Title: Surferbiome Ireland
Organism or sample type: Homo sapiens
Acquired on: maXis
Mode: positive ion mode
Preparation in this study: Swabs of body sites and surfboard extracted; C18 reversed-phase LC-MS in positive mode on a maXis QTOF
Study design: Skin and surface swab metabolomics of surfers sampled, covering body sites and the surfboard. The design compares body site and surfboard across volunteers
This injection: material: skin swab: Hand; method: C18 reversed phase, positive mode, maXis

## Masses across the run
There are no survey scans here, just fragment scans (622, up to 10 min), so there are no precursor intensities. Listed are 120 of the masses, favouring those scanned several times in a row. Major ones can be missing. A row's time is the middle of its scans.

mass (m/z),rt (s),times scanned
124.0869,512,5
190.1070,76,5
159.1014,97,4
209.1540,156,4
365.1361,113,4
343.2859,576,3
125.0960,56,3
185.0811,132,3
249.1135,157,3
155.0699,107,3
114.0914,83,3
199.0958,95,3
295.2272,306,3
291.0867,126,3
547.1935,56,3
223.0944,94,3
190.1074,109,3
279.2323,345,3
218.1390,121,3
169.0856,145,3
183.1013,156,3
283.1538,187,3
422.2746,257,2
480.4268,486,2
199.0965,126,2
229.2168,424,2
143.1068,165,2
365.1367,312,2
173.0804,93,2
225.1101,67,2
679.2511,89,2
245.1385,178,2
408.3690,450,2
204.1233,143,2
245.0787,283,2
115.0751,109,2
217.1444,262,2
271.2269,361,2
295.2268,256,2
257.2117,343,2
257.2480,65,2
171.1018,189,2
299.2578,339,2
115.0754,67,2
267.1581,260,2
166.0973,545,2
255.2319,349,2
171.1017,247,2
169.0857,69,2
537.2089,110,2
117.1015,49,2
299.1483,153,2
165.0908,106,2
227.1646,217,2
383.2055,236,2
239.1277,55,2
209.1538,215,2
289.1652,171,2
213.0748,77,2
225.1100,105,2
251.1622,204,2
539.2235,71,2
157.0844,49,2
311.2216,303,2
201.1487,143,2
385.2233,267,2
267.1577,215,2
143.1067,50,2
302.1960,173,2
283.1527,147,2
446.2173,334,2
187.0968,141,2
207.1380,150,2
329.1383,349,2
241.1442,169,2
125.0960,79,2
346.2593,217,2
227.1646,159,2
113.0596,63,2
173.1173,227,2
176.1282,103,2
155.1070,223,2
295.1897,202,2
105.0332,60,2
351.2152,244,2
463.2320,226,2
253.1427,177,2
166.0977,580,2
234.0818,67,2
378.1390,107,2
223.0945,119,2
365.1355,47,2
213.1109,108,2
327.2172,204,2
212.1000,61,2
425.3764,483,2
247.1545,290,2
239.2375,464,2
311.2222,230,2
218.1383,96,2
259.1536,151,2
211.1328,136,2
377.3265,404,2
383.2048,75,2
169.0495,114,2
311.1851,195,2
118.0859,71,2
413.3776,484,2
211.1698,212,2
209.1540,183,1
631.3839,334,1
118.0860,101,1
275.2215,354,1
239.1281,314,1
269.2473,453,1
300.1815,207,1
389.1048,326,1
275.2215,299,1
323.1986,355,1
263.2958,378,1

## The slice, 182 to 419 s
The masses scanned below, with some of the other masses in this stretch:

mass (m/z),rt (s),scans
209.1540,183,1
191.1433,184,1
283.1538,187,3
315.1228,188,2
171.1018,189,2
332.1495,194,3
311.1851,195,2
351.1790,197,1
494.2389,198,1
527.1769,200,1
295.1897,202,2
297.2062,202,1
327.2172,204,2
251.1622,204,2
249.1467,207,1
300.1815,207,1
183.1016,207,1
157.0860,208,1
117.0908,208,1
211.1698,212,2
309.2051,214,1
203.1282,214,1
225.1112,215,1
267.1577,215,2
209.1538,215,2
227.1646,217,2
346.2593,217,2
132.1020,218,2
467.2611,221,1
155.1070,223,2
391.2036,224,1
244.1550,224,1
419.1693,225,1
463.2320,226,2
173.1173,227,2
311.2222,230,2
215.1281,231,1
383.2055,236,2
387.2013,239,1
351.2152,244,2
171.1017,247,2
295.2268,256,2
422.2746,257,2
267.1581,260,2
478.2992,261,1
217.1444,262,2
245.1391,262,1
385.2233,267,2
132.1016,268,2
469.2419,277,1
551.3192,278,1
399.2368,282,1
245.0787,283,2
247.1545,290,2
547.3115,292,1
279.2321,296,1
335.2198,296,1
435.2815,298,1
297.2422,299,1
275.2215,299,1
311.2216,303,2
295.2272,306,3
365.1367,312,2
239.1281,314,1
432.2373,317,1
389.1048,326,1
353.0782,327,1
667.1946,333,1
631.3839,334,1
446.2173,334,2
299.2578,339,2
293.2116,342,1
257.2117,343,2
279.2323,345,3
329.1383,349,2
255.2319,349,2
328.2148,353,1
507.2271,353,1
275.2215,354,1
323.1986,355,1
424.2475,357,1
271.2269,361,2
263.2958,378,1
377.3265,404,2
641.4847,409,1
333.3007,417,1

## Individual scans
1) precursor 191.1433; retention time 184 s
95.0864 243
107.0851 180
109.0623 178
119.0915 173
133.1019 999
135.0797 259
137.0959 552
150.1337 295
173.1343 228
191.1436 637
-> C13H19O+; most likely C13H18O as [M+H]+. No structure assigned.

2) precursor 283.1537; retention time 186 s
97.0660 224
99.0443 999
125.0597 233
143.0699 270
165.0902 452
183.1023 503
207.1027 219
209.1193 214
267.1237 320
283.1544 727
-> Composition C15H23O5+; not identified further. This scan alone may not settle the call.

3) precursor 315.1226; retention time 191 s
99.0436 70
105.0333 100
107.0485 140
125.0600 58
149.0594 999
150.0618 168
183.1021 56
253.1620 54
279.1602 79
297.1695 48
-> C18H19O5+; most likely C18H18O5 as [M+H]+. No structure assigned. This scan alone may not settle the call. (p = 0.77).
Assigned peaks: 99.0436 = C5H7O2+; 105.0333 = C7H5O+; 107.0485 = C7H7O+; 125.0600 = C7H9O2+ loss of C11H10O3; 149.0594 = C9H9O2+ loss of C9H10O3; 183.1021 = C10H15O3+ loss of C8H4O2
Chance of each structure for C18H18O5 [M+H]+: 4'-Hydroxyenterolactone, O=C1OCC(Cc2ccc(O)c(O)c2)C1Cc1cccc(O)c1 14%; Diethylene glycol dibenzoate, O=C(OCCOCCOC(=O)c1ccccc1)c1ccccc1 5%; something else 81%

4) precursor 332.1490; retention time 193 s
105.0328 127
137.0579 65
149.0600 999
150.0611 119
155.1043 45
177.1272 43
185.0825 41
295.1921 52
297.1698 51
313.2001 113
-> Best ion formula, uncertain: C18H22NO5+. (p = 0.78).
Assigned peaks: 105.0328 = C7H5O+; 149.0600 = C9H9O2+ loss of C9H13NO3; 177.1272 = C12H17O+ loss of C6H5NO4

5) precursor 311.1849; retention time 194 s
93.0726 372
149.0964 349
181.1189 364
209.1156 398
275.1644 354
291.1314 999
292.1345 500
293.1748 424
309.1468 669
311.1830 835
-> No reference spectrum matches. No formula scored well. Losses from the precursor: H2O to 293.1748, 2 H2O to 275.1644. Small ions: 149.0964 C10H13O+.

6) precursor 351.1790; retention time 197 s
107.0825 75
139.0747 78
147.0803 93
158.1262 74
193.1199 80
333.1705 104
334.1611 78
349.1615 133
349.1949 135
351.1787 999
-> Best ion formula, uncertain: C17H28NaO6+. This spectrum alone may not be enough to confirm it.

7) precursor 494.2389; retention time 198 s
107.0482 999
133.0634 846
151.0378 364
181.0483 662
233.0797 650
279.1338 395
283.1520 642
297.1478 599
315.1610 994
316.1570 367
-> Composition C25H36NO9+; not identified further. This scan alone may not settle the call.

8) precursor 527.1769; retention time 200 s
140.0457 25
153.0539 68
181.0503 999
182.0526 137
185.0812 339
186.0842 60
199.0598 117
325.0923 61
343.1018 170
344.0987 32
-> Tentatively COc1cc(C(=O)OCC2OC(Oc3cc(OC)c(OC)c(OC)c3)C(O)C(O)C2O)cc(OC)c1O or a related isomer (C24H30O13, [M+H]+). (p = 0.53).
Assigned peaks: 153.0539 = C8H9O3+; 181.0503 = C9H9O4+; 185.0812 = C9H13O4+; 199.0598 = C9H11O5+; 325.0923 = C15H17O8+; 343.1018 = C15H19O9+ loss of C9H12O4
Chance of each structure for C24H30O13 [M+H]+: COc1cc(C(=O)OCC2OC(Oc3cc(OC)c(OC)c(OC)c3)C(O)C(O)C2O)cc(OC)c1O 12%; COc1cc(OC)c(OC2OC(COC(=O)c3cc(OC)c(O)c(OC)c3)C(O)C(O)C2O)c(OC)c1 (in silico) 4%; something else 84%

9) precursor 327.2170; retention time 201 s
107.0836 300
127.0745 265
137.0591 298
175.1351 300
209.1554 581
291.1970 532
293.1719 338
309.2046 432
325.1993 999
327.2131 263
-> C18H31O5+; most likely C18H30O5 as [M+H]+. No structure assigned.

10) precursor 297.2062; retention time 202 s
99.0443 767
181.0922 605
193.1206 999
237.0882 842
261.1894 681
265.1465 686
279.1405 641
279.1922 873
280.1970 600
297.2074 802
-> Best ion formula, uncertain: C17H29O4+. Much of the strong signal is not assigned to this ion.

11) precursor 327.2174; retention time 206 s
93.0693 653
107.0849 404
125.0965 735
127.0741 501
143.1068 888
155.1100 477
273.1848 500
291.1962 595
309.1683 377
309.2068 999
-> Composition C18H31O5+; not identified further. (p = 0.94).
Assigned peaks: 93.0693 = C7H9+; 107.0849 = C8H11+; 125.0965 = C8H13O+; 143.1068 = C8H15O2+ loss of C10H16O3; 273.1848 = C18H25O2+ loss of 3 H2O; 291.1962 = C18H27O3+ loss of 2 H2O; 309.2068 = C18H29O4+ loss of H2O

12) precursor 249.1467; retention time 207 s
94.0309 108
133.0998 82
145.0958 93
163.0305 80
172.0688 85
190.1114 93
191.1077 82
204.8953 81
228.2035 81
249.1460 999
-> Best ion formula, uncertain: C13H22NaO3+.

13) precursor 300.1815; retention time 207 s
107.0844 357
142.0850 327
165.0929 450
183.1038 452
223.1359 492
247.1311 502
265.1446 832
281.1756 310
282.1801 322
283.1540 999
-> Best ion formula, uncertain: C15H26NO5+.

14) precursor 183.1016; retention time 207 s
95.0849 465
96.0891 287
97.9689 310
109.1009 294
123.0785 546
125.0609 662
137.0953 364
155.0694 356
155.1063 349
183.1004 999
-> C10H15O3+; most likely C10H14O3 as [M+H]+. No structure assigned.

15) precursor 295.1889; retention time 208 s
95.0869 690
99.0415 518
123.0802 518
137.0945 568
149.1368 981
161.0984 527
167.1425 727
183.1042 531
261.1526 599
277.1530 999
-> Best ion formula, uncertain: C17H27O4+. This scan alone may not settle the call. Much of the strong signal is not assigned to this ion.

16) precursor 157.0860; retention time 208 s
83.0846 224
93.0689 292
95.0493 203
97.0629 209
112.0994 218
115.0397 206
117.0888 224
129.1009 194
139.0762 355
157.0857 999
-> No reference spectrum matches. No formula scored well. Losses from the precursor: H2O to 139.0762, C3H6 to 115.0397, CH2O2 + H2O to 93.0689, C2H2O3 to 83.0846. Small ions: 139.0762 C8H11O2+, 115.0397 C5H7O3+, 83.0846 C6H11+.

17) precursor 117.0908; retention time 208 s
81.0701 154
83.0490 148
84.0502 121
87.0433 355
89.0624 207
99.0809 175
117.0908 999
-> Best ion formula, uncertain: C6H13O2+. (p = 0.77).
Assigned peaks: 81.0701 = C6H9+ loss of 2 H2O; 83.0490 = C5H7O+; 87.0433 = C4H7O2+ loss of C2H6; 99.0809 = C6H11O+ loss of H2O; 117.0908 = C6H13O2+ (precursor)
Chance of each structure for C6H12O2 [M+H]+: 2-Methylvaleric Acid, CCCC(C)C(=O)O 13%; CCC(C)CC(=O)O 6%; 2-ethylbutyric acid, CCC(CC)C(=O)O 4%; 2-methylcyclopentane-1,3-diol, CC1C(O)CCC1O 3%; something else 74%

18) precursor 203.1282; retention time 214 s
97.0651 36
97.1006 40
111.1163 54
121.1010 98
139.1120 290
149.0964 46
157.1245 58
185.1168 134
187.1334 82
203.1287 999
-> Composition C10H19O4+; not identified further. (p = 1.00). Likely class: Fatty Acyls.
Assigned peaks: 97.0651 = C6H9O+ loss of C4H10O3; 97.1006 = C7H13+ loss of C3H6O4; 111.1163 = C8H15+ loss of C2H4O4; 121.1010 = C9H13+; 139.1120 = C9H15O+ loss of CH2O2 + H2O; 149.0964 = C10H13O+ loss of 3 H2O; 185.1168 = C10H17O3+ loss of H2O; 203.1287 = C10H19O4+ (precursor)

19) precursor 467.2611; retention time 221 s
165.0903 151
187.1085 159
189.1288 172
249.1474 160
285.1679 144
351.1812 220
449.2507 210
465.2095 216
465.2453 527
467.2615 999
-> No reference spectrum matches. No formula scored well. Losses from the precursor: H2O to 449.2507.

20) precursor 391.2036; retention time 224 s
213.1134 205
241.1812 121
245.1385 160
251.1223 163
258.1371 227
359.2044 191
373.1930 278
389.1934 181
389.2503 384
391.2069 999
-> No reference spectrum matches. No formula scored well. Losses from the precursor: H2O to 373.1930.

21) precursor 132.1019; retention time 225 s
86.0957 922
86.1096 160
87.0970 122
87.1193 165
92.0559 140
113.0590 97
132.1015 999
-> C6H14NO2+; most likely C6H13NO2 as [M+H]+. No structure assigned. (p = 0.97).
Assigned peaks: 86.0957 = C5H12N+ loss of CH2O2; 132.1015 = C6H14NO2+ (precursor)
Chance of each structure for C6H13NO2 [M+H]+: Leucine, CC(C)CC(N)C(=O)O 45%; Isoleucine, CCC(C)C(N)C(=O)O 12%; something else 43%

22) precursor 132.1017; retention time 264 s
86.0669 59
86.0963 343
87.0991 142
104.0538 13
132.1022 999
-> C6H14NO2+; most likely C6H13NO2 as [M+H]+. No structure assigned. (p = 0.91).
Assigned peaks: 86.0963 = C5H12N+ loss of CH2O2; 132.1022 = C6H14NO2+ (precursor)
Chance of each structure for C6H13NO2 [M+H]+: Leucine, CC(C)CC(N)C(=O)O 26%; Isoleucine, CCC(C)C(N)C(=O)O 4%; something else 70%

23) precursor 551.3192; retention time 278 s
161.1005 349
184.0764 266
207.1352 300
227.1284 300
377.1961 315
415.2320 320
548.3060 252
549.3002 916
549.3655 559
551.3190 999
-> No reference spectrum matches. No formula scored well.

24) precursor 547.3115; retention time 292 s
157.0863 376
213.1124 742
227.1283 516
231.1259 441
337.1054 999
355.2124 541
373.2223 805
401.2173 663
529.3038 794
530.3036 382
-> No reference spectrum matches. No formula scored well. Small ions: 157.0863 C8H13O3+.

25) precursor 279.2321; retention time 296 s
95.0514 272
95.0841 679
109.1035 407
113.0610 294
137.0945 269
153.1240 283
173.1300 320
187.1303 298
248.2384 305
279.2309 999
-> Composition C18H31O2+; not identified further. This scan alone may not settle the call. Much of the strong signal is not assigned to this ion.

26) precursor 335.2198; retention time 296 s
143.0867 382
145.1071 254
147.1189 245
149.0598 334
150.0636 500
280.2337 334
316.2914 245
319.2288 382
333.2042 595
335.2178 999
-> Best ion formula, uncertain: C18H32NaO4+. Much of the strong signal is not assigned to this ion.

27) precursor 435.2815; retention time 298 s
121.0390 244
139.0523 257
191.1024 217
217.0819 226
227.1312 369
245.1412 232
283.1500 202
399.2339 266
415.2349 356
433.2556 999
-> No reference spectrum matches. No formula scored well.

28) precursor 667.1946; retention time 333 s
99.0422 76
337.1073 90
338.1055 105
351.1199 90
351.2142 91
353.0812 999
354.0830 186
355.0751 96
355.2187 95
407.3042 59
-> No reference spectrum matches. Candidate ion formulas, none certain: C24H35N4O18+, score 0.13.

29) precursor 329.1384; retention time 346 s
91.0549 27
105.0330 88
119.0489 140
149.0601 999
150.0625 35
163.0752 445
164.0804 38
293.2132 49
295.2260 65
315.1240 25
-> Composition C19H21O5+; not identified further. (p = 1.00). Likely class: Benzene and substituted derivatives.
Assigned peaks: 105.0330 = C7H5O+; 119.0489 = C8H7O+; 149.0601 = C9H9O2+ loss of C10H12O3; 163.0752 = C10H11O2+ loss of C9H10O3

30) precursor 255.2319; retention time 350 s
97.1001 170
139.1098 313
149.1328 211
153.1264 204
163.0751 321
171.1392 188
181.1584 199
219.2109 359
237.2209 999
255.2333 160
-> Composition C16H31O2+; not identified further. (p = 1.00).
Assigned peaks: 153.1264 = C10H17O+ loss of C6H14O; 181.1584 = C12H21O+ loss of C4H10O; 219.2109 = C16H27+ loss of 2 H2O; 237.2209 = C16H29O+ loss of H2O; 255.2333 = C16H31O2+ (precursor)

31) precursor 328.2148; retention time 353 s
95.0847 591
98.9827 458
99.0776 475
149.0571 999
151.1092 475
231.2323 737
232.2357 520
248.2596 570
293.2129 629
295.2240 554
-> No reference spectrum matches. No formula scored well. Small ions: 95.0847 C7H11+.

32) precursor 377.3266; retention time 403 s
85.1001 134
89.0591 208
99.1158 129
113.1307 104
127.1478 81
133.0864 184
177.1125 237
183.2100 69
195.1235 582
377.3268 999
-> C21H45O5+; most likely C21H44O5 as [M+H]+. No structure assigned. (p = 0.93).
Assigned peaks: 85.1001 = C6H13+; 99.1158 = C7H15+; 127.1478 = C9H19+; 183.2100 = C13H27+ loss of C8H18O5; 195.1235 = C8H19O5+ loss of C13H26; 377.3268 = C21H45O5+ (precursor)
Chance of each structure for C21H44O5 [M+H]+: 2-[2-[2-(2-tridecoxyethoxy)ethoxy]ethoxy]ethanol, CCCCCCCCCCCCCOCCOCCOCCOCCO 43%; 2-[2-[2-[2-(11-methyldodecoxy)ethoxy]ethoxy]ethoxy]ethanol, CC(C)CCCCCCCCCCOCCOCCOCCOCCO 5%; something else 52%

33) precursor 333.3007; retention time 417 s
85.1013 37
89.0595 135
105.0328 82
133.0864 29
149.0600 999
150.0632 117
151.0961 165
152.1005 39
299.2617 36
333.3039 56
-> C19H41O4+; most likely C19H40O4 as [M+H]+. No structure assigned.

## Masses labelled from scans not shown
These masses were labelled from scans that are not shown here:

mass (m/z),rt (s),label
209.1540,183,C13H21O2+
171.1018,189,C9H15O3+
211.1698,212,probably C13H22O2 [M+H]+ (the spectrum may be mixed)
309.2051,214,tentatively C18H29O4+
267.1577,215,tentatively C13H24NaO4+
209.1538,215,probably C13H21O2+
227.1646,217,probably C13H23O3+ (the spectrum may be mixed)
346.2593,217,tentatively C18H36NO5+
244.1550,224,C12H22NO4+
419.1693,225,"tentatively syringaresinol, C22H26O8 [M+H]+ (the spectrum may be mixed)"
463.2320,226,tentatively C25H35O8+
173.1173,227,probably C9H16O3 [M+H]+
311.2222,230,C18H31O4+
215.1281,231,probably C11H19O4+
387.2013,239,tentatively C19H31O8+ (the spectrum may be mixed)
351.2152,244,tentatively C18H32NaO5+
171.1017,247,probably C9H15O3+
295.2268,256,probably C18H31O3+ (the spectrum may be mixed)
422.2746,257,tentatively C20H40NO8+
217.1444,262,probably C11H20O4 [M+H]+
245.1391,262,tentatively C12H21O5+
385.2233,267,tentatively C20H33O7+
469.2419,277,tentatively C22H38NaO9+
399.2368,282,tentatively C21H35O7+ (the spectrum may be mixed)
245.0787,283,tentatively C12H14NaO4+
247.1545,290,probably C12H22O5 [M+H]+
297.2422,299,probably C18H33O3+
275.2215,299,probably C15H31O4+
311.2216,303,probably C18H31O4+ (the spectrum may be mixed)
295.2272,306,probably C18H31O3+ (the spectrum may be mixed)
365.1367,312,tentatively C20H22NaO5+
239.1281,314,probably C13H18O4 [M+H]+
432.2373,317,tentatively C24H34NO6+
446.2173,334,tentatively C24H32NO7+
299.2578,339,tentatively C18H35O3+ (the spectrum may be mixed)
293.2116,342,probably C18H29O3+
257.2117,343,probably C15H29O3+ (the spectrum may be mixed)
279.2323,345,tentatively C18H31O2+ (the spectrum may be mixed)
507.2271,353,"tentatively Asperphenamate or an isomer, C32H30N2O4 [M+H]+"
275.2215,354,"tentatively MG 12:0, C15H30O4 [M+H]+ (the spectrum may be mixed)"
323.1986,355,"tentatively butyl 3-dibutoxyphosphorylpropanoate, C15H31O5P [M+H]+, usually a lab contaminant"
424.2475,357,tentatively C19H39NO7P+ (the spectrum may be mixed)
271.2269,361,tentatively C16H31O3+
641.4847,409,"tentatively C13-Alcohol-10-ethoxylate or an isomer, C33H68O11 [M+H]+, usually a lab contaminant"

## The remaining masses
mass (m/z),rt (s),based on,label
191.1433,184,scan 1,probably C13H18O [M+H]+
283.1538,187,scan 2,probably C15H23O5+
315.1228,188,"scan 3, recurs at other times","probably C18H18O5 [M+H]+ (perhaps background, or a peak's tail)"
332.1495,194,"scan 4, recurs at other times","tentatively C18H22NO5+ (perhaps background, or a peak's tail)"
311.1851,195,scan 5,unassigned
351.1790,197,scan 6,tentatively C17H28NaO6+
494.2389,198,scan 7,probably C25H36NO9+
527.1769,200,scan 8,"tentatively COc1cc(C(=O)OCC2OC(Oc3cc(OC)c(OC)c(OC)c3)C(O)C(O)C2O)cc(OC)c1O or an isomer, C24H30O13 [M+H]+"
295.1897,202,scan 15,tentatively C17H27O4+ (the spectrum may be mixed)
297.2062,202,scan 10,tentatively C17H29O4+ (the spectrum may be mixed)
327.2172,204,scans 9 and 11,probably C18H30O5 [M+H]+
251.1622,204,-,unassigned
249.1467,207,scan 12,tentatively C13H22NaO3+
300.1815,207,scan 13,tentatively C15H26NO5+
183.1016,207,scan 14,probably C10H14O3 [M+H]+
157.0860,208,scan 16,unassigned
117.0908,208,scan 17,tentatively C6H13O2+
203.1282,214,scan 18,C10H19O4+
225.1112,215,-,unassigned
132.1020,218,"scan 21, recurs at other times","probably C6H13NO2 [M+H]+ (perhaps background, or a peak's tail)"
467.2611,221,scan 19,unassigned
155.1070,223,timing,probably [M+H-H2O]+ of the molecule that gives 173.1173 (C9H16O3)
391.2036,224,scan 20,unassigned
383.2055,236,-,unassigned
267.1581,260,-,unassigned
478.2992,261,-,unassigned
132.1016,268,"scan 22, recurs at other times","probably C6H13NO2 [M+H]+ (perhaps background, or a peak's tail)"
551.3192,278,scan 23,unassigned
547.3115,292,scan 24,unassigned
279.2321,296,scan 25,probably C18H31O2+ (the spectrum may be mixed)
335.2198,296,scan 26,tentatively C18H32NaO4+ (the spectrum may be mixed)
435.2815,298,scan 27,unassigned
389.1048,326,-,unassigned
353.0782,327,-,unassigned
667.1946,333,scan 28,unassigned
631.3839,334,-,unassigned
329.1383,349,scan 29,C19H21O5+
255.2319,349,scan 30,C16H31O2+
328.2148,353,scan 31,unassigned
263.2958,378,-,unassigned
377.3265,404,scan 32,probably C21H44O5 [M+H]+
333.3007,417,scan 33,probably C19H40O4 [M+H]+

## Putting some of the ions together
- At 227 s, 2 masses probably come from one molecule, C9H16O3: 173.1173 [M+H]+ and 155.1070 [M+H-H2O]+.